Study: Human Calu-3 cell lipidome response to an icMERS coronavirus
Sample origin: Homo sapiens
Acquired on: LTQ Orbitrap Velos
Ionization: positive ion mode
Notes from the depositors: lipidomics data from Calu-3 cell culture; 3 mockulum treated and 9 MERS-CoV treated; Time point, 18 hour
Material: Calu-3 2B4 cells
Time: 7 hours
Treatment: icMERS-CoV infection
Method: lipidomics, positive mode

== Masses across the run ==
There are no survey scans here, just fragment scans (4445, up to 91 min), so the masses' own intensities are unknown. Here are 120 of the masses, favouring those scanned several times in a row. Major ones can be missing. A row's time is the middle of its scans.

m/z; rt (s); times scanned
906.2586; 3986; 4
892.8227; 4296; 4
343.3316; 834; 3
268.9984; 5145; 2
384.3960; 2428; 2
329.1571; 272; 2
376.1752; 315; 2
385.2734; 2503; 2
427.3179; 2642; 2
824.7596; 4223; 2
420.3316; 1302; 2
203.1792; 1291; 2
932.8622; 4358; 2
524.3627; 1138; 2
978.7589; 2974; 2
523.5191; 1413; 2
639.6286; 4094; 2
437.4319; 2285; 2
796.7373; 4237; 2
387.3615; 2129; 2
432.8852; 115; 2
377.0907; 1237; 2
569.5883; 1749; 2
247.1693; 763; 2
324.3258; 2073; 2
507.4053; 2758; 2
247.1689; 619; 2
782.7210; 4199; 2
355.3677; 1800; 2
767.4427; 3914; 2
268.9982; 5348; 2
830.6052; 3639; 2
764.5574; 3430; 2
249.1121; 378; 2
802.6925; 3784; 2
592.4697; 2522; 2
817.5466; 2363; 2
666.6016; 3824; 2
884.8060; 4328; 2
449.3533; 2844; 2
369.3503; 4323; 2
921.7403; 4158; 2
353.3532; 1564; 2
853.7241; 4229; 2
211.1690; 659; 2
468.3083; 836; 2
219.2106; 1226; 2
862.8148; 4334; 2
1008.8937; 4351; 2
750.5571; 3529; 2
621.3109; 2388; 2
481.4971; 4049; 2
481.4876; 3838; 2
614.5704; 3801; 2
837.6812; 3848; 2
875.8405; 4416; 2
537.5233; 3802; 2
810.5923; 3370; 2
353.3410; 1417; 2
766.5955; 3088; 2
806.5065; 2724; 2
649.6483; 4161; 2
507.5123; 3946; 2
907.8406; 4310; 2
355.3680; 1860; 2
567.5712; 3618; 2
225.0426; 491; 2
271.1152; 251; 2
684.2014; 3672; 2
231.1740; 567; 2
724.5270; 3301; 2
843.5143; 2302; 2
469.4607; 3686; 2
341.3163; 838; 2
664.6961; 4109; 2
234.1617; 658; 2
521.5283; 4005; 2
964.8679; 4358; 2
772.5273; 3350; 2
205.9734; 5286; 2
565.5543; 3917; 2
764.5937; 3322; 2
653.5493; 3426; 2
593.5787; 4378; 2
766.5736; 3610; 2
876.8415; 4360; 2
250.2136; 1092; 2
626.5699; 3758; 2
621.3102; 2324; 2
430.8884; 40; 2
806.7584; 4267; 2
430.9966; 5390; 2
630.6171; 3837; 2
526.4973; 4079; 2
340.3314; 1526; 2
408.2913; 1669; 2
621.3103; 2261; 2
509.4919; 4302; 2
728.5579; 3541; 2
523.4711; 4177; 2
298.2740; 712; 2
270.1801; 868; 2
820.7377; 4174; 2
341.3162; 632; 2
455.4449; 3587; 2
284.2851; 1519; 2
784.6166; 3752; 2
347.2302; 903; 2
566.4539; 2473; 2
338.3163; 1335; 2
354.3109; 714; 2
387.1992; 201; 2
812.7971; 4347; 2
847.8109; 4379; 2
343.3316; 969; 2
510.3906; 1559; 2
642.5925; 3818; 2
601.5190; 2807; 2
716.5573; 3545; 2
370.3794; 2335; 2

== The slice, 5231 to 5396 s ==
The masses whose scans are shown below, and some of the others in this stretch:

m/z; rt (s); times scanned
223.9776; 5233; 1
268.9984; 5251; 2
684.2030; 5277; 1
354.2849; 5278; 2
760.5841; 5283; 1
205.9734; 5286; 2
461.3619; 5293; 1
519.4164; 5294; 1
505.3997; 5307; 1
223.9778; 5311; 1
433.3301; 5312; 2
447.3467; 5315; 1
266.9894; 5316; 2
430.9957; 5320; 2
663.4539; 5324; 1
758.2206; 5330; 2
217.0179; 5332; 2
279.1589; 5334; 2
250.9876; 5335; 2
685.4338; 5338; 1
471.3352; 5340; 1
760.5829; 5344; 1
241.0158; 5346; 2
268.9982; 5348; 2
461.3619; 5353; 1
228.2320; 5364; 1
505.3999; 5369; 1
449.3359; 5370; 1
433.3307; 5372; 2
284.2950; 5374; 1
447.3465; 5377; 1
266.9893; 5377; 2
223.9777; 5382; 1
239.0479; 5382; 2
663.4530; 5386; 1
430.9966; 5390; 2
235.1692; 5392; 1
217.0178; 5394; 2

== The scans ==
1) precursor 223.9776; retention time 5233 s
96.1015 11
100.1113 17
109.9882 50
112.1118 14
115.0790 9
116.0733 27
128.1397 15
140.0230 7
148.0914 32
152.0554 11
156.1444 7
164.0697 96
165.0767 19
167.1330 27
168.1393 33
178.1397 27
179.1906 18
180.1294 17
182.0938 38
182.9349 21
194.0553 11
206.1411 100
Unassigned.

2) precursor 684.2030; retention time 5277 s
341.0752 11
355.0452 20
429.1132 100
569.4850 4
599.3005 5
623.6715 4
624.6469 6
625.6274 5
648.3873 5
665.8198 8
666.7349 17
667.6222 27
Likely siloxane background ion. This scan alone may not settle the call. Confidence 0.93.

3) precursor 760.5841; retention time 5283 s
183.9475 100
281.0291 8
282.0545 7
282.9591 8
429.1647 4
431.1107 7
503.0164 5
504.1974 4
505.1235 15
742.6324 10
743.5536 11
Ion formula probably C42H83NO8P+. This scan alone may not settle the call. Some main peaks are unassigned, so the spectrum may be mixed.

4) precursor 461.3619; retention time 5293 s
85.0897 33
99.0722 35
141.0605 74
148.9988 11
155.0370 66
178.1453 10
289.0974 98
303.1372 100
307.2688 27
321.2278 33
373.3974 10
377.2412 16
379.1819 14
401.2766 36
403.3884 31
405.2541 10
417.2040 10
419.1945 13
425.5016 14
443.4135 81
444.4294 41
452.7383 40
Ion formula probably C29H49O4+. This scan alone may not settle the call. Some main peaks are unassigned, so the spectrum may be mixed.

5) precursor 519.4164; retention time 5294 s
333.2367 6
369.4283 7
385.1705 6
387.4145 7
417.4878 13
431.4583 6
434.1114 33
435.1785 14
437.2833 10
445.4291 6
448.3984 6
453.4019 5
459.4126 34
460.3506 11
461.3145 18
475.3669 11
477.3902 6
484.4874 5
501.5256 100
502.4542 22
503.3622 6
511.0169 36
Ion formula probably C31H55N2O4+. This scan alone may not settle the call.

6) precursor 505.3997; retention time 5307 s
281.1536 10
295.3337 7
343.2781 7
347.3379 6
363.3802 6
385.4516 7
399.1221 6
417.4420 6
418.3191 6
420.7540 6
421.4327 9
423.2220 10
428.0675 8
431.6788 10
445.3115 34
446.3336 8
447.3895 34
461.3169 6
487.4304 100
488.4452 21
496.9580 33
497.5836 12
Ion formula probably C30H53N2O4+. This scan alone may not settle the call.

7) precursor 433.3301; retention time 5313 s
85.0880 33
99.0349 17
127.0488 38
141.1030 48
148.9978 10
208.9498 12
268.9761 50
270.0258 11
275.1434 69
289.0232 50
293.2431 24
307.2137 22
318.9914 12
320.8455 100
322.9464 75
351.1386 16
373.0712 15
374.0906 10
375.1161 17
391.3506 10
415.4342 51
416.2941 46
Ion formula probably C27H45O4+. This scan alone may not settle the call. Some main peaks are unassigned, so the spectrum may be mixed.

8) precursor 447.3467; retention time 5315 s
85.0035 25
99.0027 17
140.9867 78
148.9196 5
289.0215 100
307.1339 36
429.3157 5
Ion formula probably C28H47O4+. This scan alone may not settle the call. Some main peaks are unassigned, so the spectrum may be mixed.

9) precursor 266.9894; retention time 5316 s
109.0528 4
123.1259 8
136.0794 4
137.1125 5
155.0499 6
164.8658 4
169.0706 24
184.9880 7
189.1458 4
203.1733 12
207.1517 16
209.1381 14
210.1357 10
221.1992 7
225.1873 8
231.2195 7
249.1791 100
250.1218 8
Likely inorganic or metal-containing ion. This scan alone may not settle the call. Confidence 0.78.

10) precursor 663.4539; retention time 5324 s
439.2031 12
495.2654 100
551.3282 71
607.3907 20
Tentatively Tris(2,4-di-tert-butylphenyl)phosphate, CC(C)(C)c1ccc(OP(=O)(Oc2ccc(C(C)(C)C)cc2C(C)(C)C)Oc2ccc(C(C)(C)C)cc2C(C)(C)C)c(C(C)(C)C)c1 (C42H63O4P, [M+H]+). Confidence 0.54. Class: Organic phosphoric acids and derivatives.
Structure candidates for C42H63O4P [M+H]+, most likely first:
Tris(2,4-di-tert-butylphenyl)phosphate, CC(C)(C)c1ccc(OP(=O)(Oc2ccc(C(C)(C)C)cc2C(C)(C)C)Oc2ccc(C(C)(C)C)cc2C(C)(C)C)c(C(C)(C)C)c1, p=54%
tris(3,5-ditert-butylphenyl) phosphate, CC(C)(C)c1cc(OP(=O)(Oc2cc(C(C)(C)C)cc(C(C)(C)C)c2)Oc2cc(C(C)(C)C)cc(C(C)(C)C)c2)cc(C(C)(C)C)c1, p=4%
something else, p=42%
Peak assignments:
m/z 439.2031 C26H32O4P+
m/z 495.2654 C30H40O4P+
m/z 551.3282 C34H48O4P+
m/z 607.3907 C38H56O4P+ (C4H8 lost)

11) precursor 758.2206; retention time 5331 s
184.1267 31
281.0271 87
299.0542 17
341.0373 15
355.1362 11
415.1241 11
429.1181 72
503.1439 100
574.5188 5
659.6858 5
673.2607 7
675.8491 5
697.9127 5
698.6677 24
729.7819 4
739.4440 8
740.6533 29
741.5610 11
Likely siloxane background ion. This scan alone may not settle the call. Confidence 0.93.

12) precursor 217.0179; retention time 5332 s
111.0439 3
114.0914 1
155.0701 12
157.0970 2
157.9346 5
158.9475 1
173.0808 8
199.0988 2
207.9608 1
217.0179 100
No annotation.

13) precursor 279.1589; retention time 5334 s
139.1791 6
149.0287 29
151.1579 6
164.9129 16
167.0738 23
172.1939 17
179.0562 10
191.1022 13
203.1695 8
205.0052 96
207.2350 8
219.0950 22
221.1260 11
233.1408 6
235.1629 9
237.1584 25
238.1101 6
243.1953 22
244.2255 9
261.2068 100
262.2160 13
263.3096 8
The ion is C16H23O4+. This scan alone may not settle the call. Some main peaks are unassigned, so the spectrum may be mixed.

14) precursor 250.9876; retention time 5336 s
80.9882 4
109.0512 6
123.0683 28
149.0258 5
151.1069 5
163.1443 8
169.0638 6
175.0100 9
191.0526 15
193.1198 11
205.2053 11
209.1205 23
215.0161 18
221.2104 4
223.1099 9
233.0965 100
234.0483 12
Likely inorganic or metal-containing ion. This scan alone may not settle the call. Confidence 0.78.

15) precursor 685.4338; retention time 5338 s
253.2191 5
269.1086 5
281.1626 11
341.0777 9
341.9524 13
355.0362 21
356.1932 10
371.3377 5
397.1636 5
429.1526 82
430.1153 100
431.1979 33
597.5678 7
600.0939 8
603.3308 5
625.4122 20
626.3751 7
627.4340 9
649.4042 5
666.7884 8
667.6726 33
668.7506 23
The ion is C42H63NaO4P+. This ion alone may not settle the call.

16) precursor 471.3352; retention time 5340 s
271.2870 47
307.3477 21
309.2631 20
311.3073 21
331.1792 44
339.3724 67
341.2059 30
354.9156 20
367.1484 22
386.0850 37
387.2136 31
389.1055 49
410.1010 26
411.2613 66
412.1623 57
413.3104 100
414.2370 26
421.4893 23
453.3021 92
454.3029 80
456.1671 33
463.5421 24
No annotation.

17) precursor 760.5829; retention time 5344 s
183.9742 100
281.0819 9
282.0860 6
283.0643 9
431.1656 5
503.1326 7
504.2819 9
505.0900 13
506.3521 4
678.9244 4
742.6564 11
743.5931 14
Ion formula probably C42H83NO8P+. This scan alone may not settle the call. Some main peaks are unassigned, so the spectrum may be mixed.

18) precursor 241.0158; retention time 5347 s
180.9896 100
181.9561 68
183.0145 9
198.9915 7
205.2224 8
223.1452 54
Likely inorganic or metal-containing ion. This scan alone may not settle the call. Confidence 0.78.

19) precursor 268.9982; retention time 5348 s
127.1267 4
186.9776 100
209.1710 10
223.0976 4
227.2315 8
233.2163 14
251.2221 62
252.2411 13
Reads as salt cluster ion (C6H9O6Na4+). This scan alone may not settle the call. Confidence 0.95.

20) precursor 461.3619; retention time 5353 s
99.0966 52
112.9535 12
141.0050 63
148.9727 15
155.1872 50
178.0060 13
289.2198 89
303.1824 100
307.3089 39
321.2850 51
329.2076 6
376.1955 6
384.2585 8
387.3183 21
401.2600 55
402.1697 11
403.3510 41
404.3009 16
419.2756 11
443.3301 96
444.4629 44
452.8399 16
Ion formula probably C29H49O4+. This scan alone may not settle the call. Some main peaks are unassigned, so the spectrum may be mixed.

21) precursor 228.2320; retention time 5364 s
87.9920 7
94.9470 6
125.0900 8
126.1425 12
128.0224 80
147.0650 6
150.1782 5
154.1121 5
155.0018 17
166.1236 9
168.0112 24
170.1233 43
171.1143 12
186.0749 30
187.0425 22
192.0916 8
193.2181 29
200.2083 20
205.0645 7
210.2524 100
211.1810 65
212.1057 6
Ion formula probably C14H30NO+.

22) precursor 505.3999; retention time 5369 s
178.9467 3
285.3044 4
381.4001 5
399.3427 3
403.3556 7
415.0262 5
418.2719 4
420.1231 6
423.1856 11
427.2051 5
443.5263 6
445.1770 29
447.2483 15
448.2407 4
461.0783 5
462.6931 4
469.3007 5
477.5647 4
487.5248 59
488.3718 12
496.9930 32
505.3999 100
Ion formula probably C30H53N2O4+. This scan alone may not settle the call. Some main peaks are unassigned, so the spectrum may be mixed.

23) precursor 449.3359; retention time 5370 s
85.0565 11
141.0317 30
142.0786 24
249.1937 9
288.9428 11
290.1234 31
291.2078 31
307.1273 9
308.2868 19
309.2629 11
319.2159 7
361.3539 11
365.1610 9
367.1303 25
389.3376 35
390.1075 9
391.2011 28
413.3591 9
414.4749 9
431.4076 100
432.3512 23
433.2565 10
Ion formula probably C26H45N2O4+. This scan alone may not settle the call.

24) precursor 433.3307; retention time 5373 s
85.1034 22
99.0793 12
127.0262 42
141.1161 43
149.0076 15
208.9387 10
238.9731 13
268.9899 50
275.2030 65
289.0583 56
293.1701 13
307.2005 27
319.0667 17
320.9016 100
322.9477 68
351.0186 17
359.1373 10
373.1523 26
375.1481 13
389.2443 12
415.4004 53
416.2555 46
Ion formula probably C27H45O4+. This scan alone may not settle the call. Some main peaks are unassigned, so the spectrum may be mixed.

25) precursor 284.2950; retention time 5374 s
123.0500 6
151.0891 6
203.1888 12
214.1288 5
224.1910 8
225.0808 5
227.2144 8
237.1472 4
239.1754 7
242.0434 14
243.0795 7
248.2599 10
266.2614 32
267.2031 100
Ion formula probably C18H38NO+.

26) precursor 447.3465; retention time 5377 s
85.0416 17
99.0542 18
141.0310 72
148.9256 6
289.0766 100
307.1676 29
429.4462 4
Ion formula probably C28H47O4+. This scan alone may not settle the call. Some main peaks are unassigned, so the spectrum may be mixed.

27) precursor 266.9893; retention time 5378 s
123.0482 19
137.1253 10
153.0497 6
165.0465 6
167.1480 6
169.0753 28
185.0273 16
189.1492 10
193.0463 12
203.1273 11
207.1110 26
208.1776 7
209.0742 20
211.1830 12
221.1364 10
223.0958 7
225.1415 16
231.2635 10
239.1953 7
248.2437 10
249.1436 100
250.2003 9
Likely inorganic or metal-containing ion. This scan alone may not settle the call. Confidence 0.78.

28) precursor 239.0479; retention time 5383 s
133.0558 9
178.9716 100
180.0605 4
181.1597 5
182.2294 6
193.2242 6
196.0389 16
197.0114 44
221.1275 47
Likely inorganic or metal-containing ion. This scan alone may not settle the call. Confidence 0.78.

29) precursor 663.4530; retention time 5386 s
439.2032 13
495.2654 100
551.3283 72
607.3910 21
Tentatively Tris(2,4-di-tert-butylphenyl)phosphate, CC(C)(C)c1ccc(OP(=O)(Oc2ccc(C(C)(C)C)cc2C(C)(C)C)Oc2ccc(C(C)(C)C)cc2C(C)(C)C)c(C(C)(C)C)c1 (C42H63O4P, [M+H]+). Confidence 0.54. Class: Organic phosphoric acids and derivatives.
Structure candidates for C42H63O4P [M+H]+, most likely first:
Tris(2,4-di-tert-butylphenyl)phosphate, CC(C)(C)c1ccc(OP(=O)(Oc2ccc(C(C)(C)C)cc2C(C)(C)C)Oc2ccc(C(C)(C)C)cc2C(C)(C)C)c(C(C)(C)C)c1, p=54%
tris(3,5-ditert-butylphenyl) phosphate, CC(C)(C)c1cc(OP(=O)(Oc2cc(C(C)(C)C)cc(C(C)(C)C)c2)Oc2cc(C(C)(C)C)cc(C(C)(C)C)c2)cc(C(C)(C)C)c1, p=4%
something else, p=42%
Peak assignments:
m/z 439.2032 C26H32O4P+
m/z 495.2654 C30H40O4P+
m/z 551.3283 C34H48O4P+
m/z 607.3910 C38H56O4P+ (C4H8 lost)

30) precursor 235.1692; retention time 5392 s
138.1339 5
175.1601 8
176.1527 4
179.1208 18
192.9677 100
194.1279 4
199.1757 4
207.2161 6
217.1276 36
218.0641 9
Ion formula probably C15H23O2+. This scan alone may not settle the call. Some main peaks are unassigned, so the spectrum may be mixed.

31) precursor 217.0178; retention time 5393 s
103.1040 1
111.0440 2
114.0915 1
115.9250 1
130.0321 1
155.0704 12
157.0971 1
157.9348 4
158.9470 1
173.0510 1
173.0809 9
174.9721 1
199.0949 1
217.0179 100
Small ions: 111.0440 C6H7O2+.

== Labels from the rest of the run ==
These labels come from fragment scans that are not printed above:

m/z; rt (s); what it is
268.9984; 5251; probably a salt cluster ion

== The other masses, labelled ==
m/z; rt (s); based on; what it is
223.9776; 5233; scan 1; unlabelled
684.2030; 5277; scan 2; probably a siloxane background ion
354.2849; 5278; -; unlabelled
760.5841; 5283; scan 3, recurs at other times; tentatively C42H83NO8P+ (the spectrum may be mixed) (perhaps background, or a peak's tail)
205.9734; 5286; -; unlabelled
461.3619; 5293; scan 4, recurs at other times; tentatively C29H49O4+ (the spectrum may be mixed) (perhaps background, or a peak's tail)
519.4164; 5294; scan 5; tentatively C31H55N2O4+
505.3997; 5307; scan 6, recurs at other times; tentatively C30H53N2O4+ (perhaps background, or a peak's tail)
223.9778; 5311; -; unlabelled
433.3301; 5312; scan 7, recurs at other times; tentatively C27H45O4+ (the spectrum may be mixed) (perhaps background, or a peak's tail)
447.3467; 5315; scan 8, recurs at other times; tentatively C28H47O4+ (the spectrum may be mixed) (perhaps background, or a peak's tail)
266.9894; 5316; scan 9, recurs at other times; probably an inorganic or metal-containing ion (perhaps background, or a peak's tail)
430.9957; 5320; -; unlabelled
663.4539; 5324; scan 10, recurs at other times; tentatively Tris(2,4-di-tert-butylphenyl)phosphate, C42H63O4P [M+H]+, usually a lab contaminant (perhaps background, or a peak's tail)
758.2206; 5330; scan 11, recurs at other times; probably a siloxane background ion (perhaps background, or a peak's tail)
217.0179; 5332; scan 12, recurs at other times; unlabelled (perhaps background, or a peak's tail)
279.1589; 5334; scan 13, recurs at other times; probably C16H23O4+ (the spectrum may be mixed) (perhaps background, or a peak's tail)
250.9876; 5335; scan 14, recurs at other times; probably an inorganic or metal-containing ion (perhaps background, or a peak's tail)
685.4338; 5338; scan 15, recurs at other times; probably C42H63NaO4P+ (perhaps background, or a peak's tail)
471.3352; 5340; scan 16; unlabelled
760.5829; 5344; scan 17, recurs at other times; tentatively C42H83NO8P+ (the spectrum may be mixed) (perhaps background, or a peak's tail)
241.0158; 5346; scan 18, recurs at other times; probably an inorganic or metal-containing ion (perhaps background, or a peak's tail)
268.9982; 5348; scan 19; probably a salt cluster ion
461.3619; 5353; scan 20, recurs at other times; tentatively C29H49O4+ (the spectrum may be mixed) (perhaps background, or a peak's tail)
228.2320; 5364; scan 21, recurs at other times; tentatively C14H30NO+ (perhaps background, or a peak's tail)
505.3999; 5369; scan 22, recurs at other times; tentatively C30H53N2O4+ (the spectrum may be mixed) (perhaps background, or a peak's tail)
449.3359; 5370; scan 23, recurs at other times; tentatively C26H45N2O4+ (perhaps background, or a peak's tail)
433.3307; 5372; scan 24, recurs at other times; tentatively C27H45O4+ (the spectrum may be mixed) (perhaps background, or a peak's tail)
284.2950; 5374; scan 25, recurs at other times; tentatively C18H38NO+ (perhaps background, or a peak's tail)
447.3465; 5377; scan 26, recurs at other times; tentatively C28H47O4+ (the spectrum may be mixed) (perhaps background, or a peak's tail)
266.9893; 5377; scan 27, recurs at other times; probably an inorganic or metal-containing ion (perhaps background, or a peak's tail)
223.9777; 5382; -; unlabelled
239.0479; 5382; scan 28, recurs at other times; probably an inorganic or metal-containing ion (perhaps background, or a peak's tail)
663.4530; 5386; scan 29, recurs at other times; tentatively Tris(2,4-di-tert-butylphenyl)phosphate, C42H63O4P [M+H]+, usually a lab contaminant (perhaps background, or a peak's tail)
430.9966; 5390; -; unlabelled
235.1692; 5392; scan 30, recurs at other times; tentatively C15H23O2+ (the spectrum may be mixed) (perhaps background, or a peak's tail)
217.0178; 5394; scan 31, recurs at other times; unlabelled (perhaps background, or a peak's tail)